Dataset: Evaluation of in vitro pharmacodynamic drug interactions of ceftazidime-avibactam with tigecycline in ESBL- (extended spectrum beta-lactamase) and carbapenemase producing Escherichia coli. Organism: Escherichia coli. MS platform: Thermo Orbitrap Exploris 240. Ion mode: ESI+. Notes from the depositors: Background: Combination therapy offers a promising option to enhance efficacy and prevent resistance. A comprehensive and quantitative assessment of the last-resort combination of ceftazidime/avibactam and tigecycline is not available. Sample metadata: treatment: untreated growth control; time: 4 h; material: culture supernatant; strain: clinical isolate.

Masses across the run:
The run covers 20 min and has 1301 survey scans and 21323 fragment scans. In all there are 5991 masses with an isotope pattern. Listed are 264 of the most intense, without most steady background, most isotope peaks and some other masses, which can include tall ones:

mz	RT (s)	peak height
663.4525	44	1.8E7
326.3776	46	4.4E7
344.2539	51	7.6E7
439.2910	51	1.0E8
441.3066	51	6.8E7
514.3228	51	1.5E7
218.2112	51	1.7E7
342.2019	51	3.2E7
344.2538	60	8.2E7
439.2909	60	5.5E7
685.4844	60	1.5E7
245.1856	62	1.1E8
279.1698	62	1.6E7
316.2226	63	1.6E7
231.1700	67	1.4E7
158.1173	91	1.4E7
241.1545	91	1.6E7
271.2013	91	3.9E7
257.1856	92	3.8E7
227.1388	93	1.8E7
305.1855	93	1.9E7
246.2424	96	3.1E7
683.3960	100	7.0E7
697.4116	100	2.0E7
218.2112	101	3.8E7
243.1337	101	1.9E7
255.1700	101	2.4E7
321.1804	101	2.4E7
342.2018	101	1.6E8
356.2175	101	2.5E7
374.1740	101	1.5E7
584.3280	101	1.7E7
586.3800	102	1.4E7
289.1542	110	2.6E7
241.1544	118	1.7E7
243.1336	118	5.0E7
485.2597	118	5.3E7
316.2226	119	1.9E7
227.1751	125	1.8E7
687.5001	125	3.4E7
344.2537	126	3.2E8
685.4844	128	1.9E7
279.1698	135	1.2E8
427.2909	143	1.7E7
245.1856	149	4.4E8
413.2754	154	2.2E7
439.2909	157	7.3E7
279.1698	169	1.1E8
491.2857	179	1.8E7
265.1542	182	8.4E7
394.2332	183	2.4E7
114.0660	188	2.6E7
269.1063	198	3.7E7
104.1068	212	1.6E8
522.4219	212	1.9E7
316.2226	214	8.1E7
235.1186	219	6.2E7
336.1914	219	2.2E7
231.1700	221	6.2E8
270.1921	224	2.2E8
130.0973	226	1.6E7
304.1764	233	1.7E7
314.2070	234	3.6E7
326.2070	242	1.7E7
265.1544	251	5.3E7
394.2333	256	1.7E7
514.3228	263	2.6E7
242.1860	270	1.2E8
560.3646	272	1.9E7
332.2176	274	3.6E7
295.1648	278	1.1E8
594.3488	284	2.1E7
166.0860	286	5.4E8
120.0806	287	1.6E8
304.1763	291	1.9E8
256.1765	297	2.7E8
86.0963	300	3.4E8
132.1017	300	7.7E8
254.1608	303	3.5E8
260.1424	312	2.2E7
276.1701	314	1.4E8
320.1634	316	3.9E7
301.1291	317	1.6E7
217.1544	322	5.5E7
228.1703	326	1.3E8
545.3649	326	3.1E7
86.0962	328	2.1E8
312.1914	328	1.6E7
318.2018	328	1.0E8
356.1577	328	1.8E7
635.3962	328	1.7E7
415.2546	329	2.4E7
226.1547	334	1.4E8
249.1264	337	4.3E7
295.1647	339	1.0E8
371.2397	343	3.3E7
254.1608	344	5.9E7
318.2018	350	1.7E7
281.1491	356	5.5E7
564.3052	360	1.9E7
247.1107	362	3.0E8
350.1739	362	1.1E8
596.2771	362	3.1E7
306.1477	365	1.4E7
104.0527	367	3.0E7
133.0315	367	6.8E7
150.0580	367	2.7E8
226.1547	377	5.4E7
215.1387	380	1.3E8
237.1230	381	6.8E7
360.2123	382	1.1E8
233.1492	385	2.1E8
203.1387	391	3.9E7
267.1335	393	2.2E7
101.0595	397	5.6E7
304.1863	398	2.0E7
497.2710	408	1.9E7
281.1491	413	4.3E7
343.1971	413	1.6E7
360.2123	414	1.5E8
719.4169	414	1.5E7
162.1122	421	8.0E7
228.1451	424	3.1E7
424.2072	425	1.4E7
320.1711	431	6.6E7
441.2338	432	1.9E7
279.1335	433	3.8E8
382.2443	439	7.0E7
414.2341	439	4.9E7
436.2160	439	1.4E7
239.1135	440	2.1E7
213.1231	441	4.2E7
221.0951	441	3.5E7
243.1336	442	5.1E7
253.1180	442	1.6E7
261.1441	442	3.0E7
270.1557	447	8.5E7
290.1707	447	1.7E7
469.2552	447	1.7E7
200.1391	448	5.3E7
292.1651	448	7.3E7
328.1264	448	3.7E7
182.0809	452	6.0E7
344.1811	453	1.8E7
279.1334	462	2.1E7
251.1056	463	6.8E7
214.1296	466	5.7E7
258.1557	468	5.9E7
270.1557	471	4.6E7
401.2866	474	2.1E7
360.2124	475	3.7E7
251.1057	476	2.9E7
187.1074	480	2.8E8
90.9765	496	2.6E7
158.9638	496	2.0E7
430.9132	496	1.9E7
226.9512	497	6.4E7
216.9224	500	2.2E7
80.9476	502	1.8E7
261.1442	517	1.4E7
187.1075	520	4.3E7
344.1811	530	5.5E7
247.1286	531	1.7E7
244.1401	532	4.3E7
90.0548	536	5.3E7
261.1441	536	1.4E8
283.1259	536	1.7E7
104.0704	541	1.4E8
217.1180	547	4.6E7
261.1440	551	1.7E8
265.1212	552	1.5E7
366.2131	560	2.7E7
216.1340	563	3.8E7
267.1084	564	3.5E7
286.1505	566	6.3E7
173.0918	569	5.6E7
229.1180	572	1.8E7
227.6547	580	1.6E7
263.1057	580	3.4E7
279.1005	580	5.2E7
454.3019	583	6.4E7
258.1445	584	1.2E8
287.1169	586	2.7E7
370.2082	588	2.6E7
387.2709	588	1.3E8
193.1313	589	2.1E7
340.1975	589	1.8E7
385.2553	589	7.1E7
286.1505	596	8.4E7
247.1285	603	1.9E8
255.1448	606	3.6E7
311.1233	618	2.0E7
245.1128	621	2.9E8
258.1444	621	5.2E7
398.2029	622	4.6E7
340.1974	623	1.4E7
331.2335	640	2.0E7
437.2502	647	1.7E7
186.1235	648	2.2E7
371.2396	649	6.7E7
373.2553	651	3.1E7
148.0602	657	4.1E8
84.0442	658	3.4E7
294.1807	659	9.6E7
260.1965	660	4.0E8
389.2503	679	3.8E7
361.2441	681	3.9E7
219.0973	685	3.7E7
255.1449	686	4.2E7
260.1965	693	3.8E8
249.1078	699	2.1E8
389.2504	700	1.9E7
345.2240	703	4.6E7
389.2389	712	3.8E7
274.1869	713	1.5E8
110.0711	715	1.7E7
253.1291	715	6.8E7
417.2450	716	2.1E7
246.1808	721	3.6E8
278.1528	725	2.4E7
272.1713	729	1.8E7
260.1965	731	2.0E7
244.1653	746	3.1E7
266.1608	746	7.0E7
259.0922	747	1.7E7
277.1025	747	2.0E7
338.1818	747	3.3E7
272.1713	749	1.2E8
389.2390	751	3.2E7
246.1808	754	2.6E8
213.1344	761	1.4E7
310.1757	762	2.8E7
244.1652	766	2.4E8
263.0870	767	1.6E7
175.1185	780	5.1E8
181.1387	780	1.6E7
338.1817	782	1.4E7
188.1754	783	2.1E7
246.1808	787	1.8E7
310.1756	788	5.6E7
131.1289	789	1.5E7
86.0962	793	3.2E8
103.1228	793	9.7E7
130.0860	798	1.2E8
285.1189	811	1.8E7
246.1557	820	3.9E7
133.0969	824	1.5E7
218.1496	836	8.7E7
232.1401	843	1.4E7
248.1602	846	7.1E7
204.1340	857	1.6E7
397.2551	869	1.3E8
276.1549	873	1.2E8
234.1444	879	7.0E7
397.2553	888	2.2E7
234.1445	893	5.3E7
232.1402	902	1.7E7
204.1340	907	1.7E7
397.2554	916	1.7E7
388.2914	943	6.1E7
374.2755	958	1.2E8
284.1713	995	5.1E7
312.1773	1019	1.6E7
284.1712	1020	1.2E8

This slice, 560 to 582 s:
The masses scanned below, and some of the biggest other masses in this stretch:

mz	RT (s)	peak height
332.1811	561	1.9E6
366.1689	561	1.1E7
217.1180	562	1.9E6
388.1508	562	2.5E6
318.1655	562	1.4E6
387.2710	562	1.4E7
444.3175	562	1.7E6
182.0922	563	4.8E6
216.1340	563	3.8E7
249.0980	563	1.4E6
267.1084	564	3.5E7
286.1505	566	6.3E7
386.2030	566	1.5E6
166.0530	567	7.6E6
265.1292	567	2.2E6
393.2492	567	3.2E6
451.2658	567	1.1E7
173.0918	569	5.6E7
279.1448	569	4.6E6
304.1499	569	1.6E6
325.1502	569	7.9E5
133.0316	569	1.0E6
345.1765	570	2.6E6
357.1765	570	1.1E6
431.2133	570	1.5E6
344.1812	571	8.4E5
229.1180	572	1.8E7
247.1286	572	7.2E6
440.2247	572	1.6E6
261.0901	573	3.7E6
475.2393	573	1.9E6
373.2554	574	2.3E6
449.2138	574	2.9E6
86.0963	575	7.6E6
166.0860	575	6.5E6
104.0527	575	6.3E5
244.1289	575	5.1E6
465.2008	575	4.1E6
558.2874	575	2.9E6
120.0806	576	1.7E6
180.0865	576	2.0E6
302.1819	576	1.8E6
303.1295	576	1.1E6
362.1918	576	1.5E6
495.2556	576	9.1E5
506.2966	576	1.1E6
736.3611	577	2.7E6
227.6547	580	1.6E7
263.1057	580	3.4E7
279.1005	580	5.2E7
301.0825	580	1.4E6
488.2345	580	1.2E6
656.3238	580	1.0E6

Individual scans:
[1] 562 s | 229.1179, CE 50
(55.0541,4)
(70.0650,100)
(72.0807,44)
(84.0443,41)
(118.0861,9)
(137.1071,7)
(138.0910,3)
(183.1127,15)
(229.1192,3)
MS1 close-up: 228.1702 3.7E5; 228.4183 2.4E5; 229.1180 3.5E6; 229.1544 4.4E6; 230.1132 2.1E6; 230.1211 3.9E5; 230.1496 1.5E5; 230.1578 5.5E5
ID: Formula C10H16N2O4, ion [M+H]+. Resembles Pyroglutamylvaline (CC(C)C(NC(=O)C1CCC(=O)N1)C(=O)O) but not peak for peak; possibly an isomer. (Organic acids and derivatives / Carboxylic acids and derivatives).
Assigned peaks: m/z 55.0541 C4H7+ (loss of C6H10N2O4) | m/z 70.0650 C4H8N+ (loss of C6H9NO4) | m/z 72.0807 C4H10N+ (loss of C6H7NO4) | m/z 84.0443 C4H6NO+ (loss of C6H11NO3) | m/z 118.0861 C5H12NO2+ (loss of C5H5NO2) | m/z 138.0910 C8H12NO+ (loss of C2H5NO3) | m/z 183.1127 C9H15N2O2+ (loss of CH2O2) | m/z 229.1192 precursor

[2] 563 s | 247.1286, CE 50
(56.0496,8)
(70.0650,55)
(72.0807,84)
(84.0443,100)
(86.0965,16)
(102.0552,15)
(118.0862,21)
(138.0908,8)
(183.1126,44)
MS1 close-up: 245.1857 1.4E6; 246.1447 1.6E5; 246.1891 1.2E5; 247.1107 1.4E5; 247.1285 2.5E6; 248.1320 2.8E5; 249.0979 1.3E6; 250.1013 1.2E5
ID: Ion C10H19N2O5+, likely [M+H]+ of C10H18N2O5; structure open. (p = 1.00). Likely class: Carboxylic acids and derivatives.
Assigned peaks: m/z 56.0496 C3H6N+ (loss of C7H13NO5) | m/z 70.0650 C4H8N+ (loss of C6H11NO5) | m/z 72.0807 C4H10N+ (loss of C6H9NO5) | m/z 84.0443 C4H6NO+ (loss of C6H13NO4) | m/z 86.0965 C5H12N+ (loss of C5H7NO5) | m/z 102.0552 C4H8NO2+ (loss of C6H11NO3) | m/z 118.0862 C5H12NO2+ (loss of C5H7NO3) | m/z 138.0908 C8H12NO+ (loss of C2H7NO4) | m/z 183.1126 C9H15N2O2+ (loss of CH2O2 + H2O)
Possible structures for C10H18N2O5 [M+H]+ (probability): 41% H-glu-val-oh, CC(C)C(NC(=O)C(N)CCC(=O)O)C(=O)O | 10% gamma-glutamylvaline, CC(C)C(NC(=O)CCC(N)C(=O)O)C(=O)O | 49% other

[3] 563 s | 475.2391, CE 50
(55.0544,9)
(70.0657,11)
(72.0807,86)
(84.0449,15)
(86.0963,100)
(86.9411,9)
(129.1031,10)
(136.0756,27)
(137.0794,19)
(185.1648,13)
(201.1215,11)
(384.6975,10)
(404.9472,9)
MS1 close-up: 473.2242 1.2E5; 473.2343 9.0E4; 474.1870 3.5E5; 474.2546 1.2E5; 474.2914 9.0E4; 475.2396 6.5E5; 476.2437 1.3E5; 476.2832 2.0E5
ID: Ion C20H35N4O9+, likely [M+H]+ of C20H34N4O9; structure open. (p = 0.98). Likely class: Polypeptides.
Assigned peaks: m/z 55.0544 C4H7+ | m/z 70.0657 C4H8N+ | m/z 72.0807 C4H10N+ | m/z 84.0449 C4H6NO+ | m/z 86.0963 C5H12N+ | m/z 136.0756 C8H10NO+ | m/z 185.1648 C10H21N2O+

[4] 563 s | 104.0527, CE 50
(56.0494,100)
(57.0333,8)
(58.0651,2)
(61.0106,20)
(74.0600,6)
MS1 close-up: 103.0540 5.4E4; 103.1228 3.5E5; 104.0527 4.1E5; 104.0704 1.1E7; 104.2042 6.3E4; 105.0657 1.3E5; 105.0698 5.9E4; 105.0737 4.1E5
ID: The ion is C4H10NS+. May be an in-source fragment. (p = 1.00).
Assigned peaks: m/z 56.0494 C3H6N+ (loss of CH4S) | m/z 61.0106 C2H5S+ (loss of C2H5N)

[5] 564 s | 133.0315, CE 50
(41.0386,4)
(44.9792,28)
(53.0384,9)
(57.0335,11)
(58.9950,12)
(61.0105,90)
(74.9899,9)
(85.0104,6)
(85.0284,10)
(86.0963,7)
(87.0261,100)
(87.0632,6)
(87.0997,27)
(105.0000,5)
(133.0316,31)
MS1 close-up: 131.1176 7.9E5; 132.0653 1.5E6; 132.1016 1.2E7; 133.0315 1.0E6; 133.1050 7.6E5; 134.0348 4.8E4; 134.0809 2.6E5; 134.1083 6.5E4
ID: The ion is C5H9O2S+. (p = 1.00).
Assigned peaks: m/z 44.9792 CHS+ (loss of C4H8O2) | m/z 53.0384 C4H5+ (loss of CH4O2S) | m/z 57.0335 C3H5O+ (loss of C2H4OS) | m/z 58.9950 C2H3S+ (loss of C3H6O2) | m/z 61.0105 C2H5S+ (loss of C3H4O2) | m/z 74.9899 C2H3OS+ (loss of C3H6O) | m/z 85.0104 C4H5S+ (loss of CH4O2) | m/z 85.0284 C4H5O2+ (loss of CH4S) | m/z 87.0261 C4H7S+ (loss of CH2O2) | m/z 105.0000 C3H5O2S+ (loss of C2H4) | m/z 133.0316 precursor

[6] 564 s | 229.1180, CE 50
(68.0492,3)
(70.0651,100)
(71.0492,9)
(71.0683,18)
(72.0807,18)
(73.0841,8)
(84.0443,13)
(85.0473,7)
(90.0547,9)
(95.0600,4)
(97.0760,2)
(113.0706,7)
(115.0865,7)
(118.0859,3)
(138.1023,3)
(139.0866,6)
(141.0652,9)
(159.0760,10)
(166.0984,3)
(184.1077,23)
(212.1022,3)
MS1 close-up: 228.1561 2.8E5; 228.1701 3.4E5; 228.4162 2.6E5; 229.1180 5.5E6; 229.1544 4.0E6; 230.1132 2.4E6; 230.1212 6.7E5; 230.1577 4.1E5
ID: Appears at about the same time as scan 2, and the two masses fit one molecule, C10H18N2O5, as [M+H]+ there and [M+H-H2O]+ here. So this ion is probably C10H17N2O4+.
Assigned peaks: m/z 70.0651 C4H8N+ (loss of C6H9NO4) | m/z 71.0492 C4H7O+ (loss of C6H10N2O3) | m/z 72.0807 C4H10N+ (loss of C6H7NO4) | m/z 84.0443 C4H6NO+ (loss of C6H11NO3) | m/z 90.0547 C3H8NO2+ (loss of C7H9NO2) | m/z 113.0706 C5H9N2O+ (loss of C5H8O3) | m/z 115.0865 C5H11N2O+ (loss of C5H6O3) | m/z 139.0866 C7H11N2O+ (loss of C3H6O3) | m/z 141.0652 C6H9N2O2+ (loss of C4H8O2) | m/z 159.0760 C6H11N2O3+ (loss of C4H6O)

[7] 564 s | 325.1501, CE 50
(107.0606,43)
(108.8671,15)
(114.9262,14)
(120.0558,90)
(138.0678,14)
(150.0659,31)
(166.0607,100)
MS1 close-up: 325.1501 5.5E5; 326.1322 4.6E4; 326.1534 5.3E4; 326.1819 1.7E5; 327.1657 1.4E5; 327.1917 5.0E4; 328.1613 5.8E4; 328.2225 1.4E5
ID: The ion is C14H21N4O5+. (p = 0.97).
Assigned peaks: m/z 107.0606 C6H7N2+ | m/z 120.0558 C6H6N3+ | m/z 138.0678 C8H10O2+• | m/z 150.0659 C7H8N3O+ (loss of C7H13NO4) | m/z 166.0607 C7H8N3O2+ (loss of C7H13NO3)

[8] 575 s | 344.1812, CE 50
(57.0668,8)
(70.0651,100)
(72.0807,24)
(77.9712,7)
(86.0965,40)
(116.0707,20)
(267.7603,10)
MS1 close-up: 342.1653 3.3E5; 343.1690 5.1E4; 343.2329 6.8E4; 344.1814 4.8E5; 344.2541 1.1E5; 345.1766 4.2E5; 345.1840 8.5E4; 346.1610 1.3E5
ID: Ion C15H26N3O6+, likely [M+H]+ of C15H25N3O6; structure open. (p = 0.92).
Assigned peaks: m/z 70.0651 C4H8N+ | m/z 72.0807 C4H10N+ | m/z 86.0965 C5H12N+ | m/z 116.0707 C5H10NO2+

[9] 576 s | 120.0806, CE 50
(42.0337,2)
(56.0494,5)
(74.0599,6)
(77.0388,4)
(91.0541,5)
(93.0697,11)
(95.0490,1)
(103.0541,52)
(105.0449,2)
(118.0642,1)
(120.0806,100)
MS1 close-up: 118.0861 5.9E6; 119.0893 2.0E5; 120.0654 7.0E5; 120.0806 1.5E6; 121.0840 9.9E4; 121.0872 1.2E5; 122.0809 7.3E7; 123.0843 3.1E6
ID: The ion is C8H10N+. May be an in-source fragment. (p = 1.00).
Assigned peaks: m/z 56.0494 C3H6N+ (loss of C5H4) | m/z 77.0388 C6H5+ (loss of C2H5N) | m/z 91.0541 C7H7+ (loss of CH3N) | m/z 93.0697 C7H9+ (loss of HCN) | m/z 103.0541 C8H7+ (loss of NH3) | m/z 120.0806 precursor

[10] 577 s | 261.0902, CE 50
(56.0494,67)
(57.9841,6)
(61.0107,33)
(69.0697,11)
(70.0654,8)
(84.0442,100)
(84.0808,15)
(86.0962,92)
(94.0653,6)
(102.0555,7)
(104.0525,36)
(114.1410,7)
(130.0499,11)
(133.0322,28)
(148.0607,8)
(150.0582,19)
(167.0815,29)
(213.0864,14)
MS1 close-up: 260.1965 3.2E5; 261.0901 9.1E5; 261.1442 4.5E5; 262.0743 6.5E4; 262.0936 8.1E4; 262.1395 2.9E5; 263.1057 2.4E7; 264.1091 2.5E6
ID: Ion C10H17N2O4S+, likely [M+H]+ of C10H16N2O4S; structure open. (p = 0.71).
Assigned peaks: m/z 56.0494 C3H6N+ | m/z 61.0107 C2H5S+ | m/z 69.0697 C5H9+ (loss of C5H8N2O4S) | m/z 70.0654 C4H8N+ (loss of C6H9NO4S) | m/z 84.0442 C4H6NO+ (loss of C6H11NO3S) | m/z 84.0808 C5H10N+ (loss of C5H7NO4S) | m/z 86.0962 C5H12N+ (loss of C5H5NO4S) | m/z 94.0653 C6H8N+ (loss of C4H9NO4S) | m/z 102.0555 C4H8NO2+ (loss of C6H9NO2S) | m/z 104.0525 C4H10NS+ (loss of C6H7NO4) | m/z 130.0499 C5H8NO3+ (loss of C5H9NOS) | m/z 133.0322 C5H9O2S+ (loss of C5H8N2O2) | m/z 148.0607 C5H10NO4+ (loss of C5H7NS) | m/z 150.0582 C5H12NO2S+ (loss of C5H5NO2) | m/z 167.0815 C8H11N2O2+ (loss of C2H6O2S) | m/z 213.0864 C9H13N2O4+ (loss of CH4S)
Possible structures (probability): 16% PyroGlu-Met, CSCCC(NC(=O)C1CCC(=O)N1)C(=O)O as [M+H]+ | 8% Glu-Met, CSCCC(NC(=O)C(N)CCC(=O)O)C(=O)O as [M+H-H2O]+ | 5% Met-Glu, CSCCC(N)C(=O)NC(CCC(=O)O)C(=O)O as [M+H-H2O]+ | 71% other

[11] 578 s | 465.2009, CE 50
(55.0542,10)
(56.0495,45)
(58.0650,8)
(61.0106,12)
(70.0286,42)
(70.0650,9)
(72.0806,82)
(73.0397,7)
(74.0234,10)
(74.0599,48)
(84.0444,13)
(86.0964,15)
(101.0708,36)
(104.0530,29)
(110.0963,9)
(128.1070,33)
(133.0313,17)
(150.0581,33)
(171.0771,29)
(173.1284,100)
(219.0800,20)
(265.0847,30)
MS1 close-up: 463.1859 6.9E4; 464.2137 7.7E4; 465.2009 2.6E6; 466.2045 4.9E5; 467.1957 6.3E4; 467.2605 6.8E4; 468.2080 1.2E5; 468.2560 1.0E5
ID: Ion C18H33N4O8S+, likely [M+H]+ of C18H32N4O8S; structure open. (p = 1.00). Likely class: Carboxylic acids and derivatives.
Assigned peaks: m/z 55.0542 C4H7+ | m/z 56.0495 C3H6N+ | m/z 58.0650 C3H8N+ | m/z 61.0106 C2H5S+ | m/z 70.0286 C3H4NO+ | m/z 70.0650 C4H8N+ | m/z 72.0806 C4H10N+ | m/z 73.0397 C2H5N2O+ | m/z 74.0234 C2H4NO2+ | m/z 74.0599 C3H8NO+ | m/z 84.0444 C4H6NO+ | m/z 86.0964 C5H12N+ | m/z 101.0708 C4H9N2O+ | m/z 104.0530 C4H10NS+ | m/z 110.0963 C7H12N+ | m/z 128.1070 C7H14NO+ | m/z 133.0313 C5H9O2S+ | m/z 150.0581 C5H12NO2S+ | m/z 171.0771 C7H11N2O3+ | m/z 173.1284 C8H17N2O2+ | m/z 265.0847 C9H17N2O5S+
Possible structures for C18H32N4O8S [M+H]+ (probability): 6% CSCCC(NC(=O)C(CC(=O)O)NC(=O)C(NC(=O)C(N)C(C)O)C(C)C)C(=O)O (in silico) | 5% CSCCC(NC(=O)CC(NC(=O)C(NC(=O)C(N)C(C)O)C(C)C)C(=O)O)C(=O)O (in silico) | 89% other

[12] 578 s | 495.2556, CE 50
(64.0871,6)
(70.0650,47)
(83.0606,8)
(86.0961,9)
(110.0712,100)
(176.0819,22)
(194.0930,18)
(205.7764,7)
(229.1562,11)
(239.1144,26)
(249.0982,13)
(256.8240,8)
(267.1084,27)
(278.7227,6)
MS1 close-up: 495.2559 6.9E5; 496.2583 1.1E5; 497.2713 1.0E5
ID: Ion C22H35N6O7+, likely [M+H]+ of C22H34N6O7; structure open. (p = 0.99). Likely class: Polypeptides.
Assigned peaks: m/z 70.0650 C4H8N+ | m/z 83.0606 C4H7N2+ | m/z 86.0961 C5H12N+ | m/z 110.0712 C5H8N3+ | m/z 176.0819 C9H10N3O+ | m/z 194.0930 C9H12N3O2+ | m/z 229.1562 C14H19N3+• | m/z 239.1144 C10H15N4O3+ | m/z 249.0982 C11H13N4O3+ | m/z 267.1084 C11H15N4O4+

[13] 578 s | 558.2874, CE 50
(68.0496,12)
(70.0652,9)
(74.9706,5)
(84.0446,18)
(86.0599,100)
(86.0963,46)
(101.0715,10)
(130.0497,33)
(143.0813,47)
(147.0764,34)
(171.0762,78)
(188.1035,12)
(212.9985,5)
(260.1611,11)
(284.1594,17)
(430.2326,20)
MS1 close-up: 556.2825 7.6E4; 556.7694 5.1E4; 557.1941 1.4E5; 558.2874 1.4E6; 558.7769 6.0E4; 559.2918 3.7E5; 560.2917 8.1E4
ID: Ion C23H40N7O9+, likely [M+H]+ of C23H39N7O9; structure open. (p = 0.99).
Assigned peaks: m/z 68.0496 C4H6N+ | m/z 70.0652 C4H8N+ | m/z 84.0446 C4H6NO+ | m/z 86.0599 C4H8NO+ | m/z 86.0963 C5H12N+ | m/z 101.0715 C4H9N2O+ | m/z 130.0497 C5H8NO3+ | m/z 143.0813 C6H11N2O2+ | m/z 147.0764 C5H11N2O3+ | m/z 171.0762 C7H11N2O3+ | m/z 188.1035 C7H14N3O3+ | m/z 212.9985 C3H5N2O9+ | m/z 284.1594 C13H22N3O4+ | m/z 430.2326 C21H30N6O4+•

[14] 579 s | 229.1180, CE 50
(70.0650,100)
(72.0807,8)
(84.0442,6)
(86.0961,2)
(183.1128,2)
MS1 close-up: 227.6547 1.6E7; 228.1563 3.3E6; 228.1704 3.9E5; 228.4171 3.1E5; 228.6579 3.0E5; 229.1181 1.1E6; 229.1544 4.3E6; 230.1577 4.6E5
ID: This mass peaks at the same time as that of scan 2, and the two masses fit one molecule, C10H18N2O5, as [M+H]+ there and [M+H-H2O]+ here. The ion is then C10H17N2O4+.
Assigned peaks: m/z 70.0650 C4H8N+ (loss of C6H9NO4) | m/z 72.0807 C4H10N+ (loss of C6H7NO4) | m/z 84.0442 C4H6NO+ (loss of C6H11NO3)

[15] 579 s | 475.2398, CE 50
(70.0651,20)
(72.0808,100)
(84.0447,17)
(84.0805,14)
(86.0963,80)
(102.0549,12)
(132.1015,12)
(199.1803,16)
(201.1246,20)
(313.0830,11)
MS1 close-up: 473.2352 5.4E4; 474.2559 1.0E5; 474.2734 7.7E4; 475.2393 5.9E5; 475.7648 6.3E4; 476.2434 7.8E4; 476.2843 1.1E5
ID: Ion C20H35N4O9+, likely [M+H]+ of C20H34N4O9; structure open. (p = 0.96).
Assigned peaks: m/z 70.0651 C4H8N+ | m/z 72.0808 C4H10N+ | m/z 84.0447 C4H6NO+ | m/z 84.0805 C5H10N+ | m/z 86.0963 C5H12N+ | m/z 102.0549 C4H8NO2+ | m/z 132.1015 C6H14NO2+ | m/z 199.1803 C11H23N2O+

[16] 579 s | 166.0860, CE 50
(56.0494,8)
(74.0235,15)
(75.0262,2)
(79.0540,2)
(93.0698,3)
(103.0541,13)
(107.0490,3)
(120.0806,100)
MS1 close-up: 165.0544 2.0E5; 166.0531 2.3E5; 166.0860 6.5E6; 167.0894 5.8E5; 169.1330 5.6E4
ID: C9H11NO2, seen as [M+H]+. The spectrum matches Phenylalanine, O=C(O)C(N)Cc1ccccc1 (MSI level 2). Class: Carboxylic acids and derivatives.
Assigned peaks: m/z 79.0540 C6H7+ (loss of C3H5NO2) | m/z 93.0698 C7H9+ (loss of C2H3NO2) | m/z 103.0541 C8H7+ (loss of CH5NO2) | m/z 107.0490 C7H7O+ (loss of C2H5NO) | m/z 120.0806 C8H10N+ (loss of CH2O2)

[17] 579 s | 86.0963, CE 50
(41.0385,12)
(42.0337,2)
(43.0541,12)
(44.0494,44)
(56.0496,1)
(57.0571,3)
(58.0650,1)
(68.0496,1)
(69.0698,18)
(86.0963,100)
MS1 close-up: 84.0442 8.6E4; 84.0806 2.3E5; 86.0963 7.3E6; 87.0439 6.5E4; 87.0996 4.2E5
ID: The ion is C5H12N+. May be an in-source fragment. (p = 1.00).
Assigned peaks: m/z 41.0385 C3H5+ (loss of C2H7N) | m/z 43.0541 C3H7+ (loss of C2H5N) | m/z 44.0494 C2H6N+ (loss of C3H6) | m/z 69.0698 C5H9+ (loss of NH3) | m/z 86.0963 precursor

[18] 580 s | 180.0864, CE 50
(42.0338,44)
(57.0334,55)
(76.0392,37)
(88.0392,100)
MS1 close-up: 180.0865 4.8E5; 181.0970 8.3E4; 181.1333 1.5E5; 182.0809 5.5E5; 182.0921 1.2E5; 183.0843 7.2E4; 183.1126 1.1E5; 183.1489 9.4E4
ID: Ion C6H14NO5+, likely [M+H]+ of C6H13NO5; structure open. (p = 0.97).
Assigned peaks: m/z 42.0338 C2H4N+ (loss of C4H10O5) | m/z 57.0334 C3H5O+ (loss of C3H9NO4) | m/z 76.0392 C2H6NO2+ (loss of C4H8O3) | m/z 88.0392 C3H6NO2+ (loss of C3H8O3)
Possible structures for C6H13NO5 [M+H]+ (probability): 48% 2-amino-3-(2,3-dihydroxypropoxy)propanoic acid, NC(COCC(O)CO)C(=O)O | 7% Tricine, O=C(O)CNC(CO)(CO)CO | 45% other

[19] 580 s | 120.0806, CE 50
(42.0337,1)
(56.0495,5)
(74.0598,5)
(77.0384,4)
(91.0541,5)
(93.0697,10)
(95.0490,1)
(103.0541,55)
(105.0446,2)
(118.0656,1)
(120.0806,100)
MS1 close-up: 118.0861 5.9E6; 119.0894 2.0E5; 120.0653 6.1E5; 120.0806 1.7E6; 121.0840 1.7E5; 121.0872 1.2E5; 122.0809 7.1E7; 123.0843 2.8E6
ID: The ion is C8H10N+. May be an in-source fragment. (p = 1.00).
Assigned peaks: m/z 56.0495 C3H6N+ (loss of C5H4) | m/z 77.0384 C6H5+ (loss of C2H5N) | m/z 91.0541 C7H7+ (loss of CH3N) | m/z 93.0697 C7H9+ (loss of HCN) | m/z 103.0541 C8H7+ (loss of NH3) | m/z 120.0806 precursor

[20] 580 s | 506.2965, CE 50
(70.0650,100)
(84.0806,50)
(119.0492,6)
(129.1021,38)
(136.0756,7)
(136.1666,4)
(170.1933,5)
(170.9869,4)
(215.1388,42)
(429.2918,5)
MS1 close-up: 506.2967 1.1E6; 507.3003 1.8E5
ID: Ion C25H40N5O6+, likely [M+H]+ of C25H39N5O6; structure open. (p = 0.98). Likely class: Polypeptides.
Assigned peaks: m/z 70.0650 C4H8N+ | m/z 84.0806 C5H10N+ | m/z 119.0492 C8H7O+ | m/z 129.1021 C6H13N2O+ | m/z 136.0756 C8H10NO+ | m/z 215.1388 C10H19N2O3+
Possible structures for C25H39N5O6 [M+H]+ (probability): 10% CC(C)C(NC(=O)C1CCCN1C(=O)C(Cc1ccc(O)cc1)NC(=O)C(N)CCCCN)C(=O)O (in silico) | 6% CC(C)C(NC(=O)C1CCCN1C(=O)C(CCCCN)NC(=O)C(N)Cc1ccc(O)cc1)C(=O)O (in silico) | 84% other

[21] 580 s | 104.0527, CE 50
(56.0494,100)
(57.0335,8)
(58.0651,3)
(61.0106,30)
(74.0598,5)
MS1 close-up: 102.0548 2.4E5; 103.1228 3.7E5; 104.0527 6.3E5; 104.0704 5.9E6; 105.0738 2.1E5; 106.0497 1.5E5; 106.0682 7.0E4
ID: The ion is C4H10NS+. May be an in-source fragment. (p = 1.00).
Assigned peaks: m/z 56.0494 C3H6N+ (loss of CH4S) | m/z 61.0106 C2H5S+ (loss of C2H5N)

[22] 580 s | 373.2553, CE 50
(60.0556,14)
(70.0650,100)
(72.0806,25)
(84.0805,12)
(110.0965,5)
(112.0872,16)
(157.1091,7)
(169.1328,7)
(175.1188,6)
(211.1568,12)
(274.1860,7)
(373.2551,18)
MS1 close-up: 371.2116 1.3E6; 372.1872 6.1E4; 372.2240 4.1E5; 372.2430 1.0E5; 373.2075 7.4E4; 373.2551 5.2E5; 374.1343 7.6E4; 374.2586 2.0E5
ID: Ion C16H33N6O4+, likely [M+H]+ of C16H32N6O4; structure open. (p = 0.98).
Assigned peaks: m/z 70.0650 C4H8N+ | m/z 72.0806 C4H10N+ | m/z 84.0805 C5H10N+ | m/z 110.0965 C7H12N+ | m/z 112.0872 C5H10N3+ | m/z 157.1091 C6H13N4O+ | m/z 169.1328 C9H17N2O+ | m/z 175.1188 C6H15N4O2+ (loss of C10H18N2O2) | m/z 373.2551 precursor
Possible structures for C16H32N6O4 [M+H]+ (probability): 50% Arg-Val-Val, CC(C)C(NC(=O)C(NC(=O)C(N)CCCN=C(N)N)C(C)C)C(=O)O | 50% other

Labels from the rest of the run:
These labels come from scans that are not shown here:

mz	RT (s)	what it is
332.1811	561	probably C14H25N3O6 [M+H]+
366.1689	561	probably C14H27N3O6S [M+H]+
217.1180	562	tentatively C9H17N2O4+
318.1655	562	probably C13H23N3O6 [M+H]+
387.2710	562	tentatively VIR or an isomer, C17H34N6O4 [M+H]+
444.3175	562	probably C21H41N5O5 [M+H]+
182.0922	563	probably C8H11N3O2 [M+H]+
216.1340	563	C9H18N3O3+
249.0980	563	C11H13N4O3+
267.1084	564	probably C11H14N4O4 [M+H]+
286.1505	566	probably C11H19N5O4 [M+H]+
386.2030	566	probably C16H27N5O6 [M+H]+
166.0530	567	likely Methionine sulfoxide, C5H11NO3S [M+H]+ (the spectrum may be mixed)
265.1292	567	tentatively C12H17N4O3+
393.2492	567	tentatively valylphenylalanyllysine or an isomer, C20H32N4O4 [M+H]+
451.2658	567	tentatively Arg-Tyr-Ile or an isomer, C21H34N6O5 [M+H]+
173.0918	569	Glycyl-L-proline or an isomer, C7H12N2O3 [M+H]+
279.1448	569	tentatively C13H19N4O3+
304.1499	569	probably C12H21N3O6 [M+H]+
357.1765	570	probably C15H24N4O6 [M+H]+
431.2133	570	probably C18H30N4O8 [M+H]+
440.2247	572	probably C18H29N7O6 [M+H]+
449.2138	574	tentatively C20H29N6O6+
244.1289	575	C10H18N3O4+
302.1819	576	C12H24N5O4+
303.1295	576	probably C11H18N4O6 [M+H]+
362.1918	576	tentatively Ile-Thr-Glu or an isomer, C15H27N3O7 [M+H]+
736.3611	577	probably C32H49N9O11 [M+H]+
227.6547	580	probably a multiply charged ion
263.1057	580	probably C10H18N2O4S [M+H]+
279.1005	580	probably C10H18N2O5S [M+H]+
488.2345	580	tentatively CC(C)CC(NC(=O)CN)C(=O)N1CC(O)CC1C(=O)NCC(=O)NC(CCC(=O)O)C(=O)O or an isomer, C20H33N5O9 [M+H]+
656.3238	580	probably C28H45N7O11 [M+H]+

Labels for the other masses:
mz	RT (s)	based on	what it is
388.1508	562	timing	probably [M+Na]+ of the molecule that gives 366.1689 (C14H27N3O6S)
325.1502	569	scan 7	C14H21N4O5+
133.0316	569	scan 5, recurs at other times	C5H9O2S+ (perhaps background, or a peak's tail)
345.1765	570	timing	probably [2M+H]+ of the molecule that gives 173.0918 (Glycyl-L-proline or an isomer)
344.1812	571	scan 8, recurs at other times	probably C15H25N3O6 [M+H]+ (perhaps background, or a peak's tail)
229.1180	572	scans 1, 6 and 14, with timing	tentatively Pyroglutamylvaline or an isomer, C10H16N2O4 [M+H]+, though it may just be [M+H-H2O]+ of the molecule that gives 247.1286 (C10H18N2O5)
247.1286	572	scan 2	probably C10H18N2O5 [M+H]+
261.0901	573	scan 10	probably C10H16N2O4S [M+H]+
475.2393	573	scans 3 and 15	probably C20H34N4O9 [M+H]+
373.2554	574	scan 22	probably C16H32N6O4 [M+H]+
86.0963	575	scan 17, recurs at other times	C5H12N+ (perhaps background, or a peak's tail)
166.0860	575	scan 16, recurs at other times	putatively Phenylalanine, C9H11NO2 [M+H]+ (perhaps background, or a peak's tail)
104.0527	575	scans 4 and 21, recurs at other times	C4H10NS+ (perhaps background, or a peak's tail)
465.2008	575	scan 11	probably C18H32N4O8S [M+H]+
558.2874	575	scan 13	probably C23H39N7O9 [M+H]+
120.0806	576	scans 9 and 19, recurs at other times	C8H10N+ (perhaps background, or a peak's tail)
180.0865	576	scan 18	probably C6H13NO5 [M+H]+
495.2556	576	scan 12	probably C22H34N6O7 [M+H]+
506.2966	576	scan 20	probably C25H39N5O6 [M+H]+
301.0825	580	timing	probably [M+Na]+ of the molecule that gives 279.1005 (C10H18N2O5S)

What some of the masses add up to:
- At 561 s, 2 masses probably come from one molecule, C14H27N3O6S: 366.1689 [M+H]+ and 388.1508 [M+Na]+.
- At 569 s, 2 masses probably come from one molecule, Glycyl-L-proline or an isomer (C7H12N2O3): 173.0918 [M+H]+ and 345.1765 [2M+H]+.
- At 580 s, 2 masses probably come from one molecule, C10H18N2O5S: 279.1005 [M+H]+ and 301.0825 [M+Na]+.